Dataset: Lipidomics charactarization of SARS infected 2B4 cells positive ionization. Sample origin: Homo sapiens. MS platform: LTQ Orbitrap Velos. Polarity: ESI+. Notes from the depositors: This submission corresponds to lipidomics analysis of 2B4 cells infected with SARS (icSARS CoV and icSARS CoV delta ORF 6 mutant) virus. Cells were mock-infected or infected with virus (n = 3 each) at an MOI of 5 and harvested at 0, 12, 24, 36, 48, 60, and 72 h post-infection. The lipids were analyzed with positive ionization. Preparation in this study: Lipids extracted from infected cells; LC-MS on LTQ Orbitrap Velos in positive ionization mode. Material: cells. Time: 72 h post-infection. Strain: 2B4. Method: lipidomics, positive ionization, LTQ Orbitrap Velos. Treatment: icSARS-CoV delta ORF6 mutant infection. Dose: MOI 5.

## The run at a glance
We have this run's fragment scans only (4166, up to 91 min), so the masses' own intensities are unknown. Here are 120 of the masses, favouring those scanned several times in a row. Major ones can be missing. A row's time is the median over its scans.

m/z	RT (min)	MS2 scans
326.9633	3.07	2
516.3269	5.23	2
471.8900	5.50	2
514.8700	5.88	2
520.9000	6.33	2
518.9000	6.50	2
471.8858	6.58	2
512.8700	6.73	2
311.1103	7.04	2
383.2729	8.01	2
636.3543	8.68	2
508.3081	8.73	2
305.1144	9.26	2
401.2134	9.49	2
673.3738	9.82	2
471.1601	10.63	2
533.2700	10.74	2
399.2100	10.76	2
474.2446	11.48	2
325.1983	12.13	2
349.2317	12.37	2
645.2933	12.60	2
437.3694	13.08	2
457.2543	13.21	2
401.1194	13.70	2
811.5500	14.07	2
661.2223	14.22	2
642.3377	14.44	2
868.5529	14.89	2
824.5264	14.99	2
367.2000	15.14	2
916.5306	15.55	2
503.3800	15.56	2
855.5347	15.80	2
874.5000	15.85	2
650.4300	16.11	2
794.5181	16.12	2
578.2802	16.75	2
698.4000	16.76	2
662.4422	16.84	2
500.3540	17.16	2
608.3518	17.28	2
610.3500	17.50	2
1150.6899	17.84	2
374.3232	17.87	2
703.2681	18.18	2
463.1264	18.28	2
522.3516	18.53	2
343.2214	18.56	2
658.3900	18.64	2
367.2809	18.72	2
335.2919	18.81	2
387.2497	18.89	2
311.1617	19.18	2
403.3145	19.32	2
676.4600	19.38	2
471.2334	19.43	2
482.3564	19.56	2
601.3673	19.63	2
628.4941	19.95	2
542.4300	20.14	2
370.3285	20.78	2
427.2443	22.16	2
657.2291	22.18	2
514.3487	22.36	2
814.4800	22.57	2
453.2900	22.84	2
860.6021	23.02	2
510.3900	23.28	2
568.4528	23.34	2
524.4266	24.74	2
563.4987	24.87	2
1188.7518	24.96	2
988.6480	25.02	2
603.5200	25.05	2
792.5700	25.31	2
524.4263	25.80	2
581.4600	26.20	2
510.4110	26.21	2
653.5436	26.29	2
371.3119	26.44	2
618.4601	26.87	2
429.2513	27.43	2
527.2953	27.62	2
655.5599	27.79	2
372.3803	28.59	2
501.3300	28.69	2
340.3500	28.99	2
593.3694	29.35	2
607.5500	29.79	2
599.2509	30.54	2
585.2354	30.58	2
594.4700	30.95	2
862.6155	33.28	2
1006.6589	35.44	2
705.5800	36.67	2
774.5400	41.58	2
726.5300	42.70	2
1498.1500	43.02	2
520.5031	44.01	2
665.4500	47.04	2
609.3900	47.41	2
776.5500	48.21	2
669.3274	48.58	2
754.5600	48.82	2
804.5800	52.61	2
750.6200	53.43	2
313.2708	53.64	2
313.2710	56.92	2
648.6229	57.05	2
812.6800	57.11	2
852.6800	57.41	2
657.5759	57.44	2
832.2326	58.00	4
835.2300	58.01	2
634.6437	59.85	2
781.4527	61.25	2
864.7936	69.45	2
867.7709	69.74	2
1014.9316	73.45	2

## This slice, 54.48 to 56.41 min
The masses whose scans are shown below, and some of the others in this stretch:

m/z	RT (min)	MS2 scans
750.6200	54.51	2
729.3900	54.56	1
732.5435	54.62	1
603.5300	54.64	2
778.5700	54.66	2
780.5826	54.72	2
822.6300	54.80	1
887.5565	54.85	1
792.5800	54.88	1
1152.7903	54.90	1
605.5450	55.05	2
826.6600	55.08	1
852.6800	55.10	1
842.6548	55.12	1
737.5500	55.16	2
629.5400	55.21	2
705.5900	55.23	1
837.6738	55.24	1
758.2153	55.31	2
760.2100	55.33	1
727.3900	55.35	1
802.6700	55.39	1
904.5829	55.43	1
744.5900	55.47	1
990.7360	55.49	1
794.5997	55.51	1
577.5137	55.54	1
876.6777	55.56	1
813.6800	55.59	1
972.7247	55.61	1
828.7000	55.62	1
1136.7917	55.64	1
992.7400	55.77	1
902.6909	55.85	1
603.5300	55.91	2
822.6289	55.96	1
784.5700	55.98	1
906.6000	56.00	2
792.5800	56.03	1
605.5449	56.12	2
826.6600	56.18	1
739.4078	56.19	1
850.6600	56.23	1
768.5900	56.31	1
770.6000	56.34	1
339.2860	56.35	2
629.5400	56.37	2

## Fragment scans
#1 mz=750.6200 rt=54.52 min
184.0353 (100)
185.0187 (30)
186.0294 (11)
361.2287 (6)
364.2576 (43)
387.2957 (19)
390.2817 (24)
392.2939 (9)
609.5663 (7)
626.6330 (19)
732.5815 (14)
Ion formula probably C45H84NO7+. A better scan would help confirm this. Confidence 0.57.
Annotated peaks: 732.5815 C45H80O7+• | 626.6330 C44H82O+• | 390.2817 C20H40NO6+ | 364.2576 C22H36O4+• | 186.0294 C11H6O3+• | 184.0353 C8H8O5+•

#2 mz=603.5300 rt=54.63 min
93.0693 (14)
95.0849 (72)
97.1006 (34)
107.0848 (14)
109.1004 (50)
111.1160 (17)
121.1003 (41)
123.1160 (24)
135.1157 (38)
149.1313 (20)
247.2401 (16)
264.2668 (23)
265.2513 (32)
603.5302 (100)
C39H71O4+; most likely C39H72O5 as [M+H-H2O]+. No structure assigned. Confidence 0.87.
Annotated peaks: 603.5302 C39H71O4+ (precursor) | 265.2513 C18H33O+ | 247.2401 C18H31+ | 149.1313 C11H17+ | 135.1157 C10H15+ | 123.1160 C9H15+ | 121.1003 C9H13+ | 111.1160 C8H15+ | 109.1004 C8H13+ | 107.0848 C8H11+ | 97.1006 C7H13+ | 95.0849 C7H11+ | 93.0693 C7H9+

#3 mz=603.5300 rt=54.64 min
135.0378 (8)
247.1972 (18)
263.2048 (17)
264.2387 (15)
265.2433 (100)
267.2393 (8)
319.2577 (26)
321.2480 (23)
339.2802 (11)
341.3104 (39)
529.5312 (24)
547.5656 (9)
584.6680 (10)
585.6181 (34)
Ion formula probably C39H71O4+.

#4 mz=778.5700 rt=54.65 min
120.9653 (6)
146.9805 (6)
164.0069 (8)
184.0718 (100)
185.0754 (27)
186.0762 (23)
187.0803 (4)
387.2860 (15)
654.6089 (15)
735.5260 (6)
Composition C45H81NO7P+; not identified further. A better scan would help confirm this. Confidence 0.94.
Annotated peaks: 735.5260 C43H76O7P+ loss of C2H5N | 387.2860 C25H39O3+ | 184.0718 C5H15NO4P+

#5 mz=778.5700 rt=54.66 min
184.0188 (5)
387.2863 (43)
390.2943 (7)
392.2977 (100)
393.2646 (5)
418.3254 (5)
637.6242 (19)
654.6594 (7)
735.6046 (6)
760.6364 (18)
Composition C45H81NO7P+; not identified further.

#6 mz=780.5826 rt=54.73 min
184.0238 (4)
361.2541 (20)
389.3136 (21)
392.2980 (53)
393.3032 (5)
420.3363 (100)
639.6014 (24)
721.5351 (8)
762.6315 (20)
C45H83NO7P+; most likely C45H82NO7P as [M+H]+. No structure assigned. Confidence 0.79. Class: Glycerophospholipids.
Annotated peaks: 639.6014 C44H79O2+ | 389.3136 C22H46O3P+

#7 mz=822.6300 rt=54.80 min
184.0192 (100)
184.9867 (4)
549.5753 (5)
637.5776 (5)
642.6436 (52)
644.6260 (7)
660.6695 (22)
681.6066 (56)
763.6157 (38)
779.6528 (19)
Ion formula probably C48H89NO7P+. A better scan would help confirm this.

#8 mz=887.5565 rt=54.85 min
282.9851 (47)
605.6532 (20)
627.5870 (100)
Ion formula probably C45H85NaO13P+. A better scan would help confirm this. Confidence 0.73.
Annotated peaks: 627.5870 C39H79O5+

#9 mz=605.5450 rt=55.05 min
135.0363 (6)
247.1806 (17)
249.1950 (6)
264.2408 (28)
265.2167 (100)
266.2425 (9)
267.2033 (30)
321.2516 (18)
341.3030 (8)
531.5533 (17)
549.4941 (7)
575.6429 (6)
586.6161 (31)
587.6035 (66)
Ion formula probably C39H73O4+.

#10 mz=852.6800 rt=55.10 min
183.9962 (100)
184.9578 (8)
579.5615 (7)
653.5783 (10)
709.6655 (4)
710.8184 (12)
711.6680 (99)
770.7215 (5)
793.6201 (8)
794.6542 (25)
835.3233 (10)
Ion formula probably C50H95NO7P+. A better scan would help confirm this.

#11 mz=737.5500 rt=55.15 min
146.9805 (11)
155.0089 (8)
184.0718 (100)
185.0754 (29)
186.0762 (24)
Likely the lipid SM 37:5;O2 (C42H77N2O6P, [M+H]+). Confidence 0.77.
Annotated peaks: 184.0718 C5H15NO4P+ | 155.0089 C3H8O5P+

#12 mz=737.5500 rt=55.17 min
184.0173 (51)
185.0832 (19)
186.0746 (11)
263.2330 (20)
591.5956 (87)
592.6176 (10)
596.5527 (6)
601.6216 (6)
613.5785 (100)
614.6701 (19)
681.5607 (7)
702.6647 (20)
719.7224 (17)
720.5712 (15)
Ion formula probably C42H78N2O6P+. A better scan would help confirm this.

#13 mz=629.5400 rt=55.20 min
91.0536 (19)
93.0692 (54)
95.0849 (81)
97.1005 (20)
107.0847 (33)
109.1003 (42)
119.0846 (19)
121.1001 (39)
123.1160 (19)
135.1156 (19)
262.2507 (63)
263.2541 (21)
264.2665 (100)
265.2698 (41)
Ranked ion formulas (unconfirmed): C36H73N2O6+ 0.53. If C36H73N2O6+: fragment formulas: 264.2665 C18H34N+, 262.2507 C18H32N+, 135.1156 C10H15+, 123.1160 C9H15+, 121.1001 C9H13+, 119.0846 C9H11+, 109.1003 C8H13+, 107.0847 C8H11+, 97.1005 C7H13+, 95.0849 C7H11+, 93.0692 C7H9+, 91.0536 C7H7+. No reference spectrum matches.

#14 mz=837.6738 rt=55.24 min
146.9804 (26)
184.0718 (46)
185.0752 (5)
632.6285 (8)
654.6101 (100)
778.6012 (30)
Likely the lipid SM 42:1;O2 (C47H95N2O6P, [M+Na]+). Confidence 0.81.
Annotated peaks: 778.6012 C44H86NNaO6P+ loss of C3H9N | 654.6101 C42H81NNaO2+ | 146.9804 C2H5NaO4P+

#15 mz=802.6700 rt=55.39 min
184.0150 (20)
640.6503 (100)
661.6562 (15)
Ion formula probably C46H92NO9+. A better scan would help confirm this.

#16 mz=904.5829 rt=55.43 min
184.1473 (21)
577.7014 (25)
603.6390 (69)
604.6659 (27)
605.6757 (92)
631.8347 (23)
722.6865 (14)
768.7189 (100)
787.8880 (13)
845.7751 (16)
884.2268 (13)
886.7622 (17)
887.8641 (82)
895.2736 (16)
Ion formula probably C47H87NO13P+. Some main peaks are unassigned, so the spectrum may be mixed.

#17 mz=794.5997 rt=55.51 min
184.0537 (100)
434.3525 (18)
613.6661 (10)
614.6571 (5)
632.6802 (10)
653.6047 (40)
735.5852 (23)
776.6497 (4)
Ion formula probably C46H85NO7P+. A better scan would help confirm this.

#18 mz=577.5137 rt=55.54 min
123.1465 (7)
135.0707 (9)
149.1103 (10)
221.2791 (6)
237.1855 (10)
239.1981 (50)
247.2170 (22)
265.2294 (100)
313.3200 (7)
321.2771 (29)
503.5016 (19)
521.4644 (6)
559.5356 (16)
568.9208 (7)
Ion formula probably C37H69O4+.

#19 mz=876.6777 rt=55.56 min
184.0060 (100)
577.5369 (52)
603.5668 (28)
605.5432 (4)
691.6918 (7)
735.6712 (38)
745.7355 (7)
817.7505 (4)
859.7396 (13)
Ion formula probably C52H95NO7P+. Confidence 0.68.
Annotated peaks: 735.6712 C47H92O3P+ | 691.6918 C46H91O3+ | 605.5432 C39H73O4+ | 603.5668 C40H75O3+

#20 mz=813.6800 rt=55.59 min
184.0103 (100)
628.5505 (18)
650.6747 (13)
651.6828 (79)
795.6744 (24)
Ion formula probably C47H94N2O6P+. A better scan would help confirm this.

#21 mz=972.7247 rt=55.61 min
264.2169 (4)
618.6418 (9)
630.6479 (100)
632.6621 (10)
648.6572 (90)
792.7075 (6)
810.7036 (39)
Likely the lipid Hex2Cer 42:2;O2 (C54H101NO13, [M+H]+). A better scan would help confirm this. Confidence 0.72.
Annotated peaks: 810.7036 C53H94O5+• | 630.6479 C43H84NO+

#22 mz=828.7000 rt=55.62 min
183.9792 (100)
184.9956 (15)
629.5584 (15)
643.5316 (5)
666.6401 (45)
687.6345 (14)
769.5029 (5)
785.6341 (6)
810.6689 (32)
Ion formula probably C52H94NO6+. A better scan would help confirm this.

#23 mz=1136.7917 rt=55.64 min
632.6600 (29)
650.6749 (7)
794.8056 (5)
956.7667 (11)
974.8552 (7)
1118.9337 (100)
Ion formula probably C60H114NO18+. A better scan would help confirm this. Some main peaks are unassigned, so the spectrum may be mixed.

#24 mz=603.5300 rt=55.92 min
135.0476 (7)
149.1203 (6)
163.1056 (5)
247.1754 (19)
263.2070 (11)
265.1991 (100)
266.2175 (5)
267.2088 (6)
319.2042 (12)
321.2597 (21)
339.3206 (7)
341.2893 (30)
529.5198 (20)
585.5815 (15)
Composition C39H71O4+; not identified further. A better scan would help confirm this.

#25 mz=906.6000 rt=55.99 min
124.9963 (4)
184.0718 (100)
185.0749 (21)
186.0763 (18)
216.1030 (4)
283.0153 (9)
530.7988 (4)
Ion formula probably C47H89NO13P+. Confidence 0.55.
Annotated peaks: 184.0718 C5H15NO4P+

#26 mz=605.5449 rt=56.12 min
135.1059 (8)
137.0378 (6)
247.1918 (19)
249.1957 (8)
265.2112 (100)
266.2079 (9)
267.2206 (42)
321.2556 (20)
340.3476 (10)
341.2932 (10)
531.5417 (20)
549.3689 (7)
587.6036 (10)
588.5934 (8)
Composition C39H73O4+; not identified further. A better scan would help confirm this.

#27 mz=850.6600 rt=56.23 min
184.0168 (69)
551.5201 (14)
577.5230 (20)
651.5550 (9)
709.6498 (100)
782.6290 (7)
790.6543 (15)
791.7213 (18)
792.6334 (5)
Ion formula probably C50H93NO7P+.

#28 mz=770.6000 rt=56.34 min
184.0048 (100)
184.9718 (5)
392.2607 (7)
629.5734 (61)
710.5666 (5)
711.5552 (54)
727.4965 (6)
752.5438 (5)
Ion formula probably C44H85NO7P+. A better scan would help confirm this.

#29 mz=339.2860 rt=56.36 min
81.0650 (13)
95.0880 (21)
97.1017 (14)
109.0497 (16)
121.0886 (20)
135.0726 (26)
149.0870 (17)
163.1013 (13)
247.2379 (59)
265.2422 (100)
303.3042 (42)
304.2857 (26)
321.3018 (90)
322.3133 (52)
Small ions: 109.0497 C4H5N4+. No formula scored well. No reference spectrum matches.

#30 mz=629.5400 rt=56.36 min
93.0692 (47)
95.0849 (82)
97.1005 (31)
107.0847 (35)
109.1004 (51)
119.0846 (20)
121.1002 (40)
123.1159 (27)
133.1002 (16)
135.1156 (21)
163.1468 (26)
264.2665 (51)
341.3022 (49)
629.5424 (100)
Ranked ion formulas (unconfirmed): C36H73N2O6+ 0.64. If C36H73N2O6+: fragment formulas: 341.3022 C21H41O3+, 264.2665 C18H34N+, 163.1468 C12H19+, 135.1156 C10H15+, 133.1002 C10H13+, 123.1159 C9H15+, 121.1002 C9H13+, 119.0846 C9H11+, 109.1004 C8H13+, 107.0847 C8H11+, 97.1005 C7H13+, 95.0849 C7H11+, 93.0692 C7H9+. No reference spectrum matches.

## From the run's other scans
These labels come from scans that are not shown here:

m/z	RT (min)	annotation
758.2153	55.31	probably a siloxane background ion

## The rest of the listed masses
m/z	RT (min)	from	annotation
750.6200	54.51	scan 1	tentatively C45H84NO7+
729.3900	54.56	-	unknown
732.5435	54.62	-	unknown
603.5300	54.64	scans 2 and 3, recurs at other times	probably C39H72O5 [M+H-H2O]+ (perhaps background, or a peak's tail)
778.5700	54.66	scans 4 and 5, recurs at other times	probably C45H81NO7P+ (perhaps background, or a peak's tail)
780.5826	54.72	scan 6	probably C45H82NO7P [M+H]+
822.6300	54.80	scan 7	tentatively C48H89NO7P+
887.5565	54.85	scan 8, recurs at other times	tentatively C45H85NaO13P+ (perhaps background, or a peak's tail)
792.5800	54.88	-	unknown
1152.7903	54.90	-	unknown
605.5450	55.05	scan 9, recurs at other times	tentatively C39H73O4+ (perhaps background, or a peak's tail)
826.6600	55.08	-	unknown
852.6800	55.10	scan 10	tentatively C50H95NO7P+
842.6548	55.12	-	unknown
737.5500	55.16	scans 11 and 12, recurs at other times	likely SM 37:5;O2, C42H77N2O6P [M+H]+ (perhaps background, or a peak's tail)
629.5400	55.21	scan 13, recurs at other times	unknown (perhaps background, or a peak's tail)
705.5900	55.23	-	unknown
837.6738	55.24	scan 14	likely SM 42:1;O2, C47H95N2O6P [M+Na]+
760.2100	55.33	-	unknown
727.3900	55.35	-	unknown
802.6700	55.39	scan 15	tentatively C46H92NO9+
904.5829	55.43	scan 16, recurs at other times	tentatively C47H87NO13P+ (the spectrum may be mixed) (perhaps background, or a peak's tail)
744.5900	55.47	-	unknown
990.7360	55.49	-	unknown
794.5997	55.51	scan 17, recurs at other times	tentatively C46H85NO7P+ (perhaps background, or a peak's tail)
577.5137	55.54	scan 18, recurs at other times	tentatively C37H69O4+ (perhaps background, or a peak's tail)
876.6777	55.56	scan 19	tentatively C52H95NO7P+
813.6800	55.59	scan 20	tentatively C47H94N2O6P+
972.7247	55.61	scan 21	likely Hex2Cer 42:2;O2, C54H101NO13 [M+H]+
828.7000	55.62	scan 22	tentatively C52H94NO6+
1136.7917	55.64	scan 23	tentatively C60H114NO18+ (the spectrum may be mixed)
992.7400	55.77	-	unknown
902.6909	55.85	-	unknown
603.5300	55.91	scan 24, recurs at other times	probably C39H71O4+ (perhaps background, or a peak's tail)
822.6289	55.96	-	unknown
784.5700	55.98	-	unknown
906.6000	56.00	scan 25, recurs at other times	tentatively C47H89NO13P+ (perhaps background, or a peak's tail)
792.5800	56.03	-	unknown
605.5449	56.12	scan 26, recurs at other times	probably C39H73O4+ (perhaps background, or a peak's tail)
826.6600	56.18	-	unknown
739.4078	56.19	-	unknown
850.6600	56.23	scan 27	tentatively C50H93NO7P+
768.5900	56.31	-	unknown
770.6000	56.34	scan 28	tentatively C44H85NO7P+
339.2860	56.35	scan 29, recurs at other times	unknown (perhaps background, or a peak's tail)
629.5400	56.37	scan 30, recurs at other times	unknown (perhaps background, or a peak's tail)